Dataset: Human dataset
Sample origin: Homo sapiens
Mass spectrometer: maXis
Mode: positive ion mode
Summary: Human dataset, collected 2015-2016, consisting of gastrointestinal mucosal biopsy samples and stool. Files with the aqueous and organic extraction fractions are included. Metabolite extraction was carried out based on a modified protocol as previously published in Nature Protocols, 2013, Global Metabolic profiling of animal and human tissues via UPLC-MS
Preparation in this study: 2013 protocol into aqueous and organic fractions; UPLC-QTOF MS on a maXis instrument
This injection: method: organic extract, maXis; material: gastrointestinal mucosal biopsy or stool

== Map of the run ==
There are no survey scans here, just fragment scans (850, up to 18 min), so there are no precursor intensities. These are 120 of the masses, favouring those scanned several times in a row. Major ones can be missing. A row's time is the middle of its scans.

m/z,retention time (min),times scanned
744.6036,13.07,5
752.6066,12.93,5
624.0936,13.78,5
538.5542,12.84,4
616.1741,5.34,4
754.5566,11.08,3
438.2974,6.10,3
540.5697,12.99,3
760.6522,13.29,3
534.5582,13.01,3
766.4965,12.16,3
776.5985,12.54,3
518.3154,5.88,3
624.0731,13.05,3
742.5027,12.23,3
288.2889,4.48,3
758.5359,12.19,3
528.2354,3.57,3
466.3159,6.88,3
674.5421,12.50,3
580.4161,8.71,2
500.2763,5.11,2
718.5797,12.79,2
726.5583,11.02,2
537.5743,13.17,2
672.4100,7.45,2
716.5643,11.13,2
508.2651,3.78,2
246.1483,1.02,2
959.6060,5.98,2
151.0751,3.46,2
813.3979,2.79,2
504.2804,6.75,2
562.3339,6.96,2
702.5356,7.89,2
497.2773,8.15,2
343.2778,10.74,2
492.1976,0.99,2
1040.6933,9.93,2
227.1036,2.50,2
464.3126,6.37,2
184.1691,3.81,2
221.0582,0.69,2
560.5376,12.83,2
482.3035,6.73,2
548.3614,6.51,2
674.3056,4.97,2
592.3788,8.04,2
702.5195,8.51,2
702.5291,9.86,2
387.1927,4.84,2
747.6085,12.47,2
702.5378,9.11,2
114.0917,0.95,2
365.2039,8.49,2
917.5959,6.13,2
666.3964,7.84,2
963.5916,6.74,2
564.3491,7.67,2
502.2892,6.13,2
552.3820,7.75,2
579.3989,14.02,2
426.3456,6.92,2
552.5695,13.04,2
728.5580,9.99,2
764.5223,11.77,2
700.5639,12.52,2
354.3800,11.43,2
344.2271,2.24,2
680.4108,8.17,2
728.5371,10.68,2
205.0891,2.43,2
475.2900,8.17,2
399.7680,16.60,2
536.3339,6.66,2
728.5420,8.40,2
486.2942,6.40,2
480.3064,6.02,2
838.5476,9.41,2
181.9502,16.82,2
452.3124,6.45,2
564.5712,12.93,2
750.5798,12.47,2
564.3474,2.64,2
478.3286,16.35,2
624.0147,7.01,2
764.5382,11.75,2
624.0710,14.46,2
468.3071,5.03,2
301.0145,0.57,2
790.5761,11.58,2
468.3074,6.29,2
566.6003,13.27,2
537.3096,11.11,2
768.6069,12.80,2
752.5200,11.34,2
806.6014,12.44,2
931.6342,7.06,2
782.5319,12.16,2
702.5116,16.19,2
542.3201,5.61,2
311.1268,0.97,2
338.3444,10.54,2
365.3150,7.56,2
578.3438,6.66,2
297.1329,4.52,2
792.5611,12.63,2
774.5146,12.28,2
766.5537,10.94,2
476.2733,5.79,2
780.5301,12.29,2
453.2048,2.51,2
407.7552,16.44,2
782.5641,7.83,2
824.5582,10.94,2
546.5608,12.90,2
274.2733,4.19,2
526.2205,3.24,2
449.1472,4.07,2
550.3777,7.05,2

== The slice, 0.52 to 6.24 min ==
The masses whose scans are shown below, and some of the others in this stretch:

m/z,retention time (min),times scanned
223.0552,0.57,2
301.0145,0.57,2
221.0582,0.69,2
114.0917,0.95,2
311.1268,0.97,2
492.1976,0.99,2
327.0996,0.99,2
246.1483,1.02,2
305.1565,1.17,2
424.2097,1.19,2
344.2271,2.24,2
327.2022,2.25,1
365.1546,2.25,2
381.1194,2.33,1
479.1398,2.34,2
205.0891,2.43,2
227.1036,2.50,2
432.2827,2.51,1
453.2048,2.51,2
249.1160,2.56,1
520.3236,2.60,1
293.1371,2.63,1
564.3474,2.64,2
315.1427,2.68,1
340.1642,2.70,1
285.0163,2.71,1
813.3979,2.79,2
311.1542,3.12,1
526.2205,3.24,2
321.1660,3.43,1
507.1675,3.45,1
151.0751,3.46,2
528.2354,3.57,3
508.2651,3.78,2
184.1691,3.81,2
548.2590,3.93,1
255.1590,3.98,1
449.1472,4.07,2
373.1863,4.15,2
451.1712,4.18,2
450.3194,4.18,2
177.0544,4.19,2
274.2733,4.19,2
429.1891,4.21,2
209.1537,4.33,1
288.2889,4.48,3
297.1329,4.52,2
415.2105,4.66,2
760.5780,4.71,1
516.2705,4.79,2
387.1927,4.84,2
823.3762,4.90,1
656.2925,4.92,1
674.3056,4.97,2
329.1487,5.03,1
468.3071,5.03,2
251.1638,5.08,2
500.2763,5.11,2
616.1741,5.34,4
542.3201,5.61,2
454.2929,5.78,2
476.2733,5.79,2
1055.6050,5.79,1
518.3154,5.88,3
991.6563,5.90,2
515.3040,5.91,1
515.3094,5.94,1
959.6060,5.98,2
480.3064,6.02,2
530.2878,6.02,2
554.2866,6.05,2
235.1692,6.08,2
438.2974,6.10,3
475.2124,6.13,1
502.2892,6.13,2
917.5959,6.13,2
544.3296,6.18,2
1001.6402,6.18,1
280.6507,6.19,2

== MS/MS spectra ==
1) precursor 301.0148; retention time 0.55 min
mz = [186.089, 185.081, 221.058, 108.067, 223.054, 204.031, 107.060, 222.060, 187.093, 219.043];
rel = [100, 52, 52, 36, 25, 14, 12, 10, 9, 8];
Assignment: Neutral losses: SO3 to 221.058. Ranked ion formulas (unconfirmed): C10H10ClN4O3S+, score 0.16. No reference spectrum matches.

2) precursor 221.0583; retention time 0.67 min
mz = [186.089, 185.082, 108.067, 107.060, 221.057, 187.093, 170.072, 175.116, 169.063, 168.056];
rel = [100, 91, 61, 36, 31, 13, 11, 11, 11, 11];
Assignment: C10H10ClN4+; most likely C10H9ClN4 as [M+H]+. No structure assigned.
Candidates for C10H9ClN4 [M+H]+, with the chance of each:
- 4-N-(6-chloropyridazin-3-yl)benzene-1,4-diamine, Nc1ccc(Nc2ccc(Cl)nn2)cc1, p=0.22
- not listed, p=0.78
Annotated peaks:
- m/z 221.057 precursor
- m/z 185.082 C10H9N4+ loss of HCl
- m/z 170.072 C10H8N3+ loss of H2ClN
- m/z 107.060 C6H7N2+ loss of C4H3ClN2

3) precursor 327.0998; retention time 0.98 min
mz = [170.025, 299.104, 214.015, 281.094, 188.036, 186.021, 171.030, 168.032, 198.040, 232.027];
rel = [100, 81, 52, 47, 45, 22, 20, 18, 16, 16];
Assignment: Neutral losses: CO to 299.104, CH2O2 to 281.094. Ranked ion formulas (unconfirmed): C14H19N2O5S+, score 0.71. The first would be C14H18N2O5S as [M+H]+. Under C14H19N2O5S+: fragment formulas: 299.104 C13H19N2O4S+, 281.094 C13H17N2O3S+, 232.027 C8H10NO5S+, 214.015 C8H8NO4S+, 198.040 C8H8NO5+, 188.036 C7H10NO3S+, 186.021 C7H8NO3S+, 170.025 C7H8NO2S+, 168.032 C4H10NO4S+. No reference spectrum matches.

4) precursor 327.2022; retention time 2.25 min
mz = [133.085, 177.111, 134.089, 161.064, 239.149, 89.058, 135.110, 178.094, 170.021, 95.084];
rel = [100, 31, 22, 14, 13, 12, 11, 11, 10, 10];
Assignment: C14H30O8, seen as [M+H]+; assigned to heptaethylene glycol, OCCOCCOCCOCCOCCOCCOCCO.
Candidates for C14H30O8 [M+H]+, with the chance of each:
- heptaethylene glycol, OCCOCCOCCOCCOCCOCCOCCO, p=1.00
- not listed, p=0.00
Annotated peaks:
- m/z 239.149 C10H23O6+ from *OCCOCCOCCOCCOCCO
- m/z 177.111 C8H17O4+ from *CCOCCOCCOCCO
- m/z 133.085 C6H13O3+ from *CCOCCOCCO
- m/z 95.084 C7H11+

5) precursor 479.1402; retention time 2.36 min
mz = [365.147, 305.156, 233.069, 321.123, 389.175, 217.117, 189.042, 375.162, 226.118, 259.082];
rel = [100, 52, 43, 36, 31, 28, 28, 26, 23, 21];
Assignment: Formula: undetermined. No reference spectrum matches.

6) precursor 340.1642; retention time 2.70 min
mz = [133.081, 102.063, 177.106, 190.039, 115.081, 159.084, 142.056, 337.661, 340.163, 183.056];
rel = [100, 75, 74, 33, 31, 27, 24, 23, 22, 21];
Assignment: Formula: undetermined. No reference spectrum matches.

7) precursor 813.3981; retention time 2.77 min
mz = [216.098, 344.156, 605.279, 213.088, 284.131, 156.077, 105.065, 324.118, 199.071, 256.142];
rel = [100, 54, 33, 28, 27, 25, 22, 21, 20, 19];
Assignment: Low-mass fragments fit 105.065 C3H9N2O2+. Formula: undetermined. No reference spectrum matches.

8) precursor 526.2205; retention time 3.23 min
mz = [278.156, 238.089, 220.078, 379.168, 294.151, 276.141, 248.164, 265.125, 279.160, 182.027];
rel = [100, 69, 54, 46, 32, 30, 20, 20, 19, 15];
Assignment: Ion formula probably C24H36N3O8S+.
Annotated peaks:
- m/z 379.168 C19H27N2O4S+ loss of C5H9NO4
- m/z 248.164 C15H22NO2+
- m/z 220.078 C12H14NOS+

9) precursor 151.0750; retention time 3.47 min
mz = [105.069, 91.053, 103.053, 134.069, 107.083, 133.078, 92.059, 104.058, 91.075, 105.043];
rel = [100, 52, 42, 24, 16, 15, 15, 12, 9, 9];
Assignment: Ion formula probably C9H11O2+. A better scan would help confirm this.
Annotated peaks:
- m/z 105.069 C8H9+ loss of CH2O2
- m/z 103.053 C8H7+ loss of CH4O2
- m/z 91.053 C7H7+ loss of C2H4O2

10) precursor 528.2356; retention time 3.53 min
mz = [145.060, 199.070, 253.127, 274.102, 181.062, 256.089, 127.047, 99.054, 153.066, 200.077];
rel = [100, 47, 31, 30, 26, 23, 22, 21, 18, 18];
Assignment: C24H38N3O8S+; most likely C24H37N3O8S as [M+H]+. No structure assigned.
Candidates for C24H37N3O8S [M+H]+, with the chance of each:
- CC(C)(C)c1cc(S(=O)CC(NC(=O)CCC(N)C(=O)O)C(=O)NCC(=O)O)cc(C(C)(C)C)c1O (in silico), p=0.21
- not listed, p=0.79
Annotated peaks:
- m/z 256.089 C14H14N3S+
- m/z 200.077 C5H14NO7+
- m/z 199.070 C8H11N2O4+
- m/z 181.062 C5H13N2O3S+
- m/z 153.066 C7H9N2O2+
- m/z 145.060 C5H9N2O3+
- m/z 99.054 C4H7N2O+

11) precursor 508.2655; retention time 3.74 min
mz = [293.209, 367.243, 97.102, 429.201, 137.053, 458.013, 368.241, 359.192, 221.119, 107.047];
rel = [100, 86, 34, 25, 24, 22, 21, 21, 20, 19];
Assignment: Neutral losses: C2H8NO4P to 367.243. Low-mass fragments fit 97.102 C7H13+. Formula: undetermined. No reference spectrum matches.

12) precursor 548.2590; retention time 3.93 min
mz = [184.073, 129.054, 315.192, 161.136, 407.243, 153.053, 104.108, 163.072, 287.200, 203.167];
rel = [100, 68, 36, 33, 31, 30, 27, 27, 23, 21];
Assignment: Neutral losses: C2H8NO4P to 407.243. Low-mass fragments fit 104.108 C5H14NO+. Formula: undetermined. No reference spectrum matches.

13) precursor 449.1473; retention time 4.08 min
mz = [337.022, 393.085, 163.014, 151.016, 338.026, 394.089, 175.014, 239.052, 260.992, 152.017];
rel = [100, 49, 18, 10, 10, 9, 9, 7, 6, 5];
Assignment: Ion formula probably C19H31O8P2+. A better scan would help confirm this.
Candidates for C19H30O8P2 [M+H]+, with the chance of each:
- CC(C)(C)c1ccc(OP2(=O)OCC3(COP(=O)(O)OC3)CO2)c(C(C)(C)C)c1, p=0.32
- not listed, p=0.68
Annotated peaks:
- m/z 393.085 C15H23O8P2+ loss of C4H8
- m/z 337.022 C11H15O8P2+ loss of C8H16
- m/z 260.992 C5H11O8P2+ loss of C14H20
- m/z 175.014 C6H8O4P+
- m/z 163.014 C5H8O4P+

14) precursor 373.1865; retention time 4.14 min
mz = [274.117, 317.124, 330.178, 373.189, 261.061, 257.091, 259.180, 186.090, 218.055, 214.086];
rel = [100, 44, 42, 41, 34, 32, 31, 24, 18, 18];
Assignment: Probably not a sample metabolite as such: calcium adduct ion, CaC15H31N3O5+.

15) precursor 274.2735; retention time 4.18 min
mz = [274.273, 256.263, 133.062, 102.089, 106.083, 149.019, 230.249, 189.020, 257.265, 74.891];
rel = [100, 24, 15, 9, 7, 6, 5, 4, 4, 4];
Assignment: Ion formula probably C16H36NO2+.

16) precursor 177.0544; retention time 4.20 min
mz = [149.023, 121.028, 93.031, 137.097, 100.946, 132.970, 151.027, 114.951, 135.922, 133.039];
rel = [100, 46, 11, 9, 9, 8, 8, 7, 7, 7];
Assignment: C10H9O3+; most likely C10H8O3 as [M+H]+. No structure assigned.
Annotated peaks:
- m/z 149.023 C8H5O3+ loss of C2H4
- m/z 121.028 C7H5O2+ loss of C3H4O

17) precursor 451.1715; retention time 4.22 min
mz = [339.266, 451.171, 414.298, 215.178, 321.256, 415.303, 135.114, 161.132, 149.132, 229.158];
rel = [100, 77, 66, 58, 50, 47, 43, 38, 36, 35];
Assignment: Ion formula probably C24H28NaO7+. Another ion of the same compound would help confirm this.
Annotated peaks:
- m/z 451.171 precursor
- m/z 229.158 C16H21O+
- m/z 215.178 C16H23+
- m/z 161.132 C12H17+
- m/z 149.132 C11H17+

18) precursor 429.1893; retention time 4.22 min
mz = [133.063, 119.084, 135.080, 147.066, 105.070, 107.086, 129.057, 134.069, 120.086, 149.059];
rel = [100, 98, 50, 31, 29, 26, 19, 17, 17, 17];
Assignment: Ion formula probably C24H29O7+.

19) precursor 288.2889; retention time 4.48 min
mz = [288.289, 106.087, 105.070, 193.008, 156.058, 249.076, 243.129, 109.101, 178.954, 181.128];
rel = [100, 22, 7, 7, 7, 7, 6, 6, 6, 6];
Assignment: Ion formula probably C17H38NO2+.

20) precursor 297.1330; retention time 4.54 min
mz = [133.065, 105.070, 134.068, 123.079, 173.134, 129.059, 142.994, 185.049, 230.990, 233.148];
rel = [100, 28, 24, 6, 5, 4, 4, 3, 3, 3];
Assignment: Ion formula probably C15H21O6+. A better scan would help confirm this.
Annotated peaks:
- m/z 133.065 C9H9O+ loss of C6H12O5
- m/z 123.079 C8H11O+ loss of C7H10O5
- m/z 105.070 C8H9+ loss of C7H12O6

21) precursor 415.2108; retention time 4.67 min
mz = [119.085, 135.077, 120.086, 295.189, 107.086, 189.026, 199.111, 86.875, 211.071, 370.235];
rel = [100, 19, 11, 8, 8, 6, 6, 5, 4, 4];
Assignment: C24H31O6+; most likely C24H30O6 as [M+H]+. No structure assigned.
Annotated peaks:
- m/z 295.189 C17H27O4+ loss of C7H4O2
- m/z 199.111 C14H15O+
- m/z 119.085 C9H11+
- m/z 107.086 C8H11+

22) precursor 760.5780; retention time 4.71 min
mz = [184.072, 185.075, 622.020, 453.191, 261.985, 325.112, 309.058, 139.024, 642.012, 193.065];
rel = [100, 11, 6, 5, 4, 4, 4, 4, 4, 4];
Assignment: C42H83NO8P+; most likely C42H82NO8P as [M+H]+. No structure assigned.

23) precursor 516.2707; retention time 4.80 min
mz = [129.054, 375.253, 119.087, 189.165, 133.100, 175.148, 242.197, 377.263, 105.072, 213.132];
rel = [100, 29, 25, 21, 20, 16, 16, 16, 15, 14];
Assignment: Neutral losses: C2H8NO4P to 375.253. Formula: undetermined. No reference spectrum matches.

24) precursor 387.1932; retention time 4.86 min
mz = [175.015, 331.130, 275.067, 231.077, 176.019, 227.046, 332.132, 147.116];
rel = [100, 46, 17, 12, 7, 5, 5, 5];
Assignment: Ion formula probably C19H32O6P+.
Candidates for C19H31O6P [M+H]+, with the chance of each:
- CC(C)(C)c1ccc(OP2(=O)OCC(CO)(CO)CO2)c(C(C)(C)C)c1 (in silico), p=0.18
- not listed, p=0.82
Annotated peaks:
- m/z 331.130 C15H24O6P+ loss of C4H8
- m/z 275.067 C11H16O6P+ loss of C8H16
- m/z 231.077 C10H16O4P+ loss of C9H16O2
- m/z 227.046 C10H12O4P+ loss of C9H20O2
- m/z 175.015 C6H8O4P+
- m/z 147.116 C11H15+

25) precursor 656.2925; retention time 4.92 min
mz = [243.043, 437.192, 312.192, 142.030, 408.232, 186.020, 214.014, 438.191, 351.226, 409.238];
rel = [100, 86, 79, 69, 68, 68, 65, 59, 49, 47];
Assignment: Formula: undetermined. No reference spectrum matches.

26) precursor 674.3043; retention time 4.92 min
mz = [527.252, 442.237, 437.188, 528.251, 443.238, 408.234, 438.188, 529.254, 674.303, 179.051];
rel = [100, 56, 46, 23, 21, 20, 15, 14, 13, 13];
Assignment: Ranked ion formulas (unconfirmed): C38H48N3O4S2+, score 0.18. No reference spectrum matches.

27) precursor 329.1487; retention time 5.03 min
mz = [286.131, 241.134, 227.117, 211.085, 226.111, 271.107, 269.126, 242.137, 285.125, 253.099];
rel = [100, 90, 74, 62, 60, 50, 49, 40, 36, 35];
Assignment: C18H21N2O4+; most likely C18H20N2O4 as [M+H]+. No structure assigned.
Candidates for C18H20N2O4 [M+H]+, with the chance of each:
- COC(=O)C(=Cc1ccc(-n2cnc(C)c2)c(OC)c1)CCC=O, p=0.08
- COc1cc(C=C(C(=O)O)C(C)C(C)=O)ccc1-n1cnc(C)c1, p=0.07
- COc1cc(C=C(CCC(C)=O)C(=O)O)ccc1-n1cnc(C)c1, p=0.04
- not listed, p=0.81
Annotated peaks:
- m/z 271.107 C15H15N2O3+ loss of C3H6O
- m/z 269.126 C16H17N2O2+ loss of C2H4O2
- m/z 241.134 C15H17N2O+ loss of C3H4O3
- m/z 227.117 C14H15N2O+ loss of C4H6O3
- m/z 211.085 C13H11N2O+ loss of C5H10O3

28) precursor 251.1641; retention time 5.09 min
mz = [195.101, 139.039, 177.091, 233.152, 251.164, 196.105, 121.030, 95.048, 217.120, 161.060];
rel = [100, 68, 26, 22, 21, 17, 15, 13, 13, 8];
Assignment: Tentatively 3,5-Di-Tert-Butyl-4-Hydroxybenzoic Acid, CC(C)(C)c1cc(C(=O)O)cc(C(C)(C)C)c1O (C15H22O3, [M+H]+). Class: Benzene and substituted derivatives.
Candidates for C15H22O3 [M+H]+, with the chance of each:
- 3,5-Di-Tert-Butyl-4-Hydroxybenzoic Acid, CC(C)(C)c1cc(C(=O)O)cc(C(C)(C)C)c1O, p=0.69
- not listed, p=0.31
Annotated peaks:
- m/z 251.164 precursor
- m/z 233.152 C15H21O2+ loss of H2O
- m/z 217.120 C14H17O2+
- m/z 195.101 C11H15O3+ loss of C4H8
- m/z 177.091 C11H13O2+ loss of C4H10O
- m/z 139.039 C7H7O3+ loss of C8H16
- m/z 95.048 C6H7O+ loss of C9H16O2

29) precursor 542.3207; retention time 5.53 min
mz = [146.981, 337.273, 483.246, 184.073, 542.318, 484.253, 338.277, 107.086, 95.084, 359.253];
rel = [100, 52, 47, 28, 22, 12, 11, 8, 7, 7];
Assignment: C26H50NNaO7P+; most likely C26H50NO7P as [M+Na]+. No structure assigned. Class: Glycerophospholipids.
Annotated peaks:
- m/z 542.318 precursor
- m/z 483.246 C23H41NaO7P+ loss of C3H9N
- m/z 359.253 C21H36NaO3+ loss of C5H14NO4P
- m/z 337.273 C21H37O3+
- m/z 146.981 C2H5NaO4P+
- m/z 107.086 C8H11+
- m/z 95.084 C7H11+

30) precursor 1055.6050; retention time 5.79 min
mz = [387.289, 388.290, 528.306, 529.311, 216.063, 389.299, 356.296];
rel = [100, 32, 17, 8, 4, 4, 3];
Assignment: A weak lead: LPE 22:5, C27H46NO7P, [2M+H]+. Another ion of the same compound would help confirm this.

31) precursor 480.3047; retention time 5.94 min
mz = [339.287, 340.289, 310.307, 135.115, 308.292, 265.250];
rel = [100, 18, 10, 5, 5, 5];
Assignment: LPE 18:1, C23H46NO7P, [M+H]+; lysophosphatidylethanolamine by its class-specific fragments. The chain is known only by its carbons and double bonds.
Annotated peaks:
- m/z 339.287 C21H39O3+ loss of C2H8NO4P
- m/z 310.307 C20H40NO+ loss of C3H7O6P
- m/z 308.292 C20H38NO+ loss of C3H9O6P
- m/z 265.250 C18H33O+
- m/z 135.115 C10H15+

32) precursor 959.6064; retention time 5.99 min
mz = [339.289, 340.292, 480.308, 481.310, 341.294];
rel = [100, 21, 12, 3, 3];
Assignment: Elutes with scan 31, and the two masses fit one molecule, C23H46NO7P, as [M+H]+ there and [2M+H]+ here. The ion is then C46H93N2O14P2+.

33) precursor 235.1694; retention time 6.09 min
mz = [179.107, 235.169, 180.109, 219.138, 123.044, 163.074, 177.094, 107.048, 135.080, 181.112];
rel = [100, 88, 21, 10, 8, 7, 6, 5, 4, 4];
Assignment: [M+H]+ of C15H22O2, probably 3,5-Ditert-butyl-4-hydroxybenzaldehyde, CC(C)(C)c1cc(C=O)cc(C(C)(C)C)c1O.
Candidates for C15H22O2 [M+H]+, with the chance of each:
- 3,5-Ditert-butyl-4-hydroxybenzaldehyde, CC(C)(C)c1cc(C=O)cc(C(C)(C)C)c1O, p=0.87
- 3,5-Di-tert-butylsalicylaldehyde, CC(C)(C)c1cc(C=O)c(O)c(C(C)(C)C)c1, p=0.05
- not listed, p=0.08
Annotated peaks:
- m/z 235.169 precursor
- m/z 219.138 C14H19O2+ loss of CH4
- m/z 179.107 C11H15O2+ from *c1cc(C=O)cc(C(C)(C)C)c1O
- m/z 163.074 C10H11O2+ loss of C5H12
- m/z 135.080 C9H11O+ loss of C6H12O
- m/z 123.044 C7H7O2+ loss of C8H16
- m/z 107.048 C7H7O+ loss of C8H16O

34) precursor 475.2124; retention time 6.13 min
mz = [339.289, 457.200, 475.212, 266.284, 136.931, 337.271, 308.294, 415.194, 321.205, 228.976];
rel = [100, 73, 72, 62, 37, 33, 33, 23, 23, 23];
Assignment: Neutral losses: H2O to 457.200, C2H4O2 to 415.194. Formula: undetermined. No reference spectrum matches.

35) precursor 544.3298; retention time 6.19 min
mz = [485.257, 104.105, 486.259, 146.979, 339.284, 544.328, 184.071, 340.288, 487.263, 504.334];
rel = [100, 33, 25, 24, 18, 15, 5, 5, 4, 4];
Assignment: Neutral losses: C3H9N to 485.257. Low-mass fragments fit 104.105 C5H14NO+. Formula: undetermined. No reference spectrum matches.

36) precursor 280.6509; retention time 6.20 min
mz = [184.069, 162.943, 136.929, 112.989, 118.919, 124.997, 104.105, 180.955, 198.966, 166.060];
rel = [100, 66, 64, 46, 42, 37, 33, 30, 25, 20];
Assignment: Reads as inorganic or metal-containing ion.

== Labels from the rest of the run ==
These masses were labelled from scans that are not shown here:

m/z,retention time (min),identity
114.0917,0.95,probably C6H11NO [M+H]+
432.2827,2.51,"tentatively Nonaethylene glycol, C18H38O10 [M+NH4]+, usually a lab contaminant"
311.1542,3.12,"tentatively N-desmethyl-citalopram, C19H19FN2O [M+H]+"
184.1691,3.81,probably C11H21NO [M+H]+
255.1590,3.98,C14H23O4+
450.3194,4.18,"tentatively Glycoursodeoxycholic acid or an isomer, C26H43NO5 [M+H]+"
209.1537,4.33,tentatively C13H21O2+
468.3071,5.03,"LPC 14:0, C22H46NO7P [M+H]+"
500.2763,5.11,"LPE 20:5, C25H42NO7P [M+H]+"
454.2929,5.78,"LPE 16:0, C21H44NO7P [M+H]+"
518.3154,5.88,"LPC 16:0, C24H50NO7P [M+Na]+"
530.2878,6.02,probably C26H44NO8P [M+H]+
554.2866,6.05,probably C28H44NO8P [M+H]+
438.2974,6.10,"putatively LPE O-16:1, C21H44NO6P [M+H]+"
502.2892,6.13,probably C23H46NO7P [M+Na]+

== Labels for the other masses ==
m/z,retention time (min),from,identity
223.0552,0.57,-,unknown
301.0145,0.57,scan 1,unknown
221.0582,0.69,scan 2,probably C10H9ClN4 [M+H]+
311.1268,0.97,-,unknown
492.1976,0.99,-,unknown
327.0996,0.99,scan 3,unknown
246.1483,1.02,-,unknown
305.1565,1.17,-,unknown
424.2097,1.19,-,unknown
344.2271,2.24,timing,"probably [M+NH4]+ of the molecule that gives 327.2022 (heptaethylene glycol), usually a lab contaminant"
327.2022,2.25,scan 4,"heptaethylene glycol, C14H30O8 [M+H]+, usually a lab contaminant"
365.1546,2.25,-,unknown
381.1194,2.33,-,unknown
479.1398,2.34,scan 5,unknown
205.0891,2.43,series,"likely a PEG-type polymer or detergent, one of a series with steps of C2H4O"
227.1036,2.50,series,"likely a PEG-type polymer or detergent, one of a series with steps of C2H4O"
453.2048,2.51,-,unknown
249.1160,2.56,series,"likely a PEG-type polymer or detergent, one of a series with steps of C2H4O"
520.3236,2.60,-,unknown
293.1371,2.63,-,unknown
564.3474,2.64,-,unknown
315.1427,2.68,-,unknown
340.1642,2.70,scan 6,unknown
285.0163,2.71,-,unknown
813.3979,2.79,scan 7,unknown
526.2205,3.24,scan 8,tentatively C24H36N3O8S+
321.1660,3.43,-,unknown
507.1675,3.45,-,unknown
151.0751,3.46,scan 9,tentatively C9H11O2+
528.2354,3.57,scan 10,probably C24H37N3O8S [M+H]+
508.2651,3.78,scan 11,unknown
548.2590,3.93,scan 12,unknown
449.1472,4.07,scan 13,tentatively C19H31O8P2+
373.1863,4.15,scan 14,probably a calcium adduct ion
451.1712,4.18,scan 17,tentatively C24H28NaO7+
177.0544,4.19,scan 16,probably C10H8O3 [M+H]+
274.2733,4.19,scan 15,tentatively C16H36NO2+
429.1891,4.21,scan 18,tentatively C24H29O7+
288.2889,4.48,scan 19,tentatively C17H38NO2+
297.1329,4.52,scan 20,tentatively C15H21O6+
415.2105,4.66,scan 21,probably C24H30O6 [M+H]+
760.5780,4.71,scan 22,probably C42H82NO8P [M+H]+
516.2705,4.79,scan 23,unknown
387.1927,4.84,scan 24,tentatively C19H32O6P+
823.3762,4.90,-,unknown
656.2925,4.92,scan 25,unknown
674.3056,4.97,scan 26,unknown
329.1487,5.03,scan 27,probably C18H20N2O4 [M+H]+
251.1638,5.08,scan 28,"tentatively 3,5-Di-Tert-Butyl-4-Hydroxybenzoic Acid, C15H22O3 [M+H]+, usually a lab contaminant"
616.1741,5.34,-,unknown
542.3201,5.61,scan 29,probably C26H50NO7P [M+Na]+
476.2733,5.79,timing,probably [M+Na]+ of the molecule that gives 454.2929 (LPE 16:0)
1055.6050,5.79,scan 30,"tentatively LPE 22:5, C27H46NO7P [2M+H]+"
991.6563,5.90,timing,probably [2M+H]+ of the molecule that gives 518.3154 (LPC 16:0)
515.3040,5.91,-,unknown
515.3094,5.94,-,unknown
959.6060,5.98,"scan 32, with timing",probably [2M+H]+ of the molecule that gives 480.3064 (LPE 18:1)
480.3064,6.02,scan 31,"LPE 18:1, C23H46NO7P [M+H]+"
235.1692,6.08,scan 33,"likely 3,5-Ditert-butyl-4-hydroxybenzaldehyde, C15H22O2 [M+H]+, usually a lab contaminant"
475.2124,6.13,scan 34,unknown
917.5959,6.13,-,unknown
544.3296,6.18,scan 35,unknown
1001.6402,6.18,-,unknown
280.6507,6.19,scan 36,probably an inorganic or metal-containing ion

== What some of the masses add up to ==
- At 2.25 min, 2 masses probably come from one molecule, heptaethylene glycol (C14H30O8), usually a lab contaminant: 327.2022 [M+H]+ and 344.2271 [M+NH4]+.
- At 5.78 min, 2 masses probably come from one molecule, LPE 16:0 (C21H44NO7P): 454.2929 [M+H]+ and 476.2733 [M+Na]+.
- At 5.88 min, 2 masses probably come from one molecule, LPC 16:0 (C24H50NO7P): 518.3154 [M+Na]+ and 991.6563 [2M+H]+.
- At 6.02 min, 2 masses probably come from one molecule, LPE 18:1 (C23H46NO7P): 480.3064 [M+H]+ and 959.6060 [2M+H]+.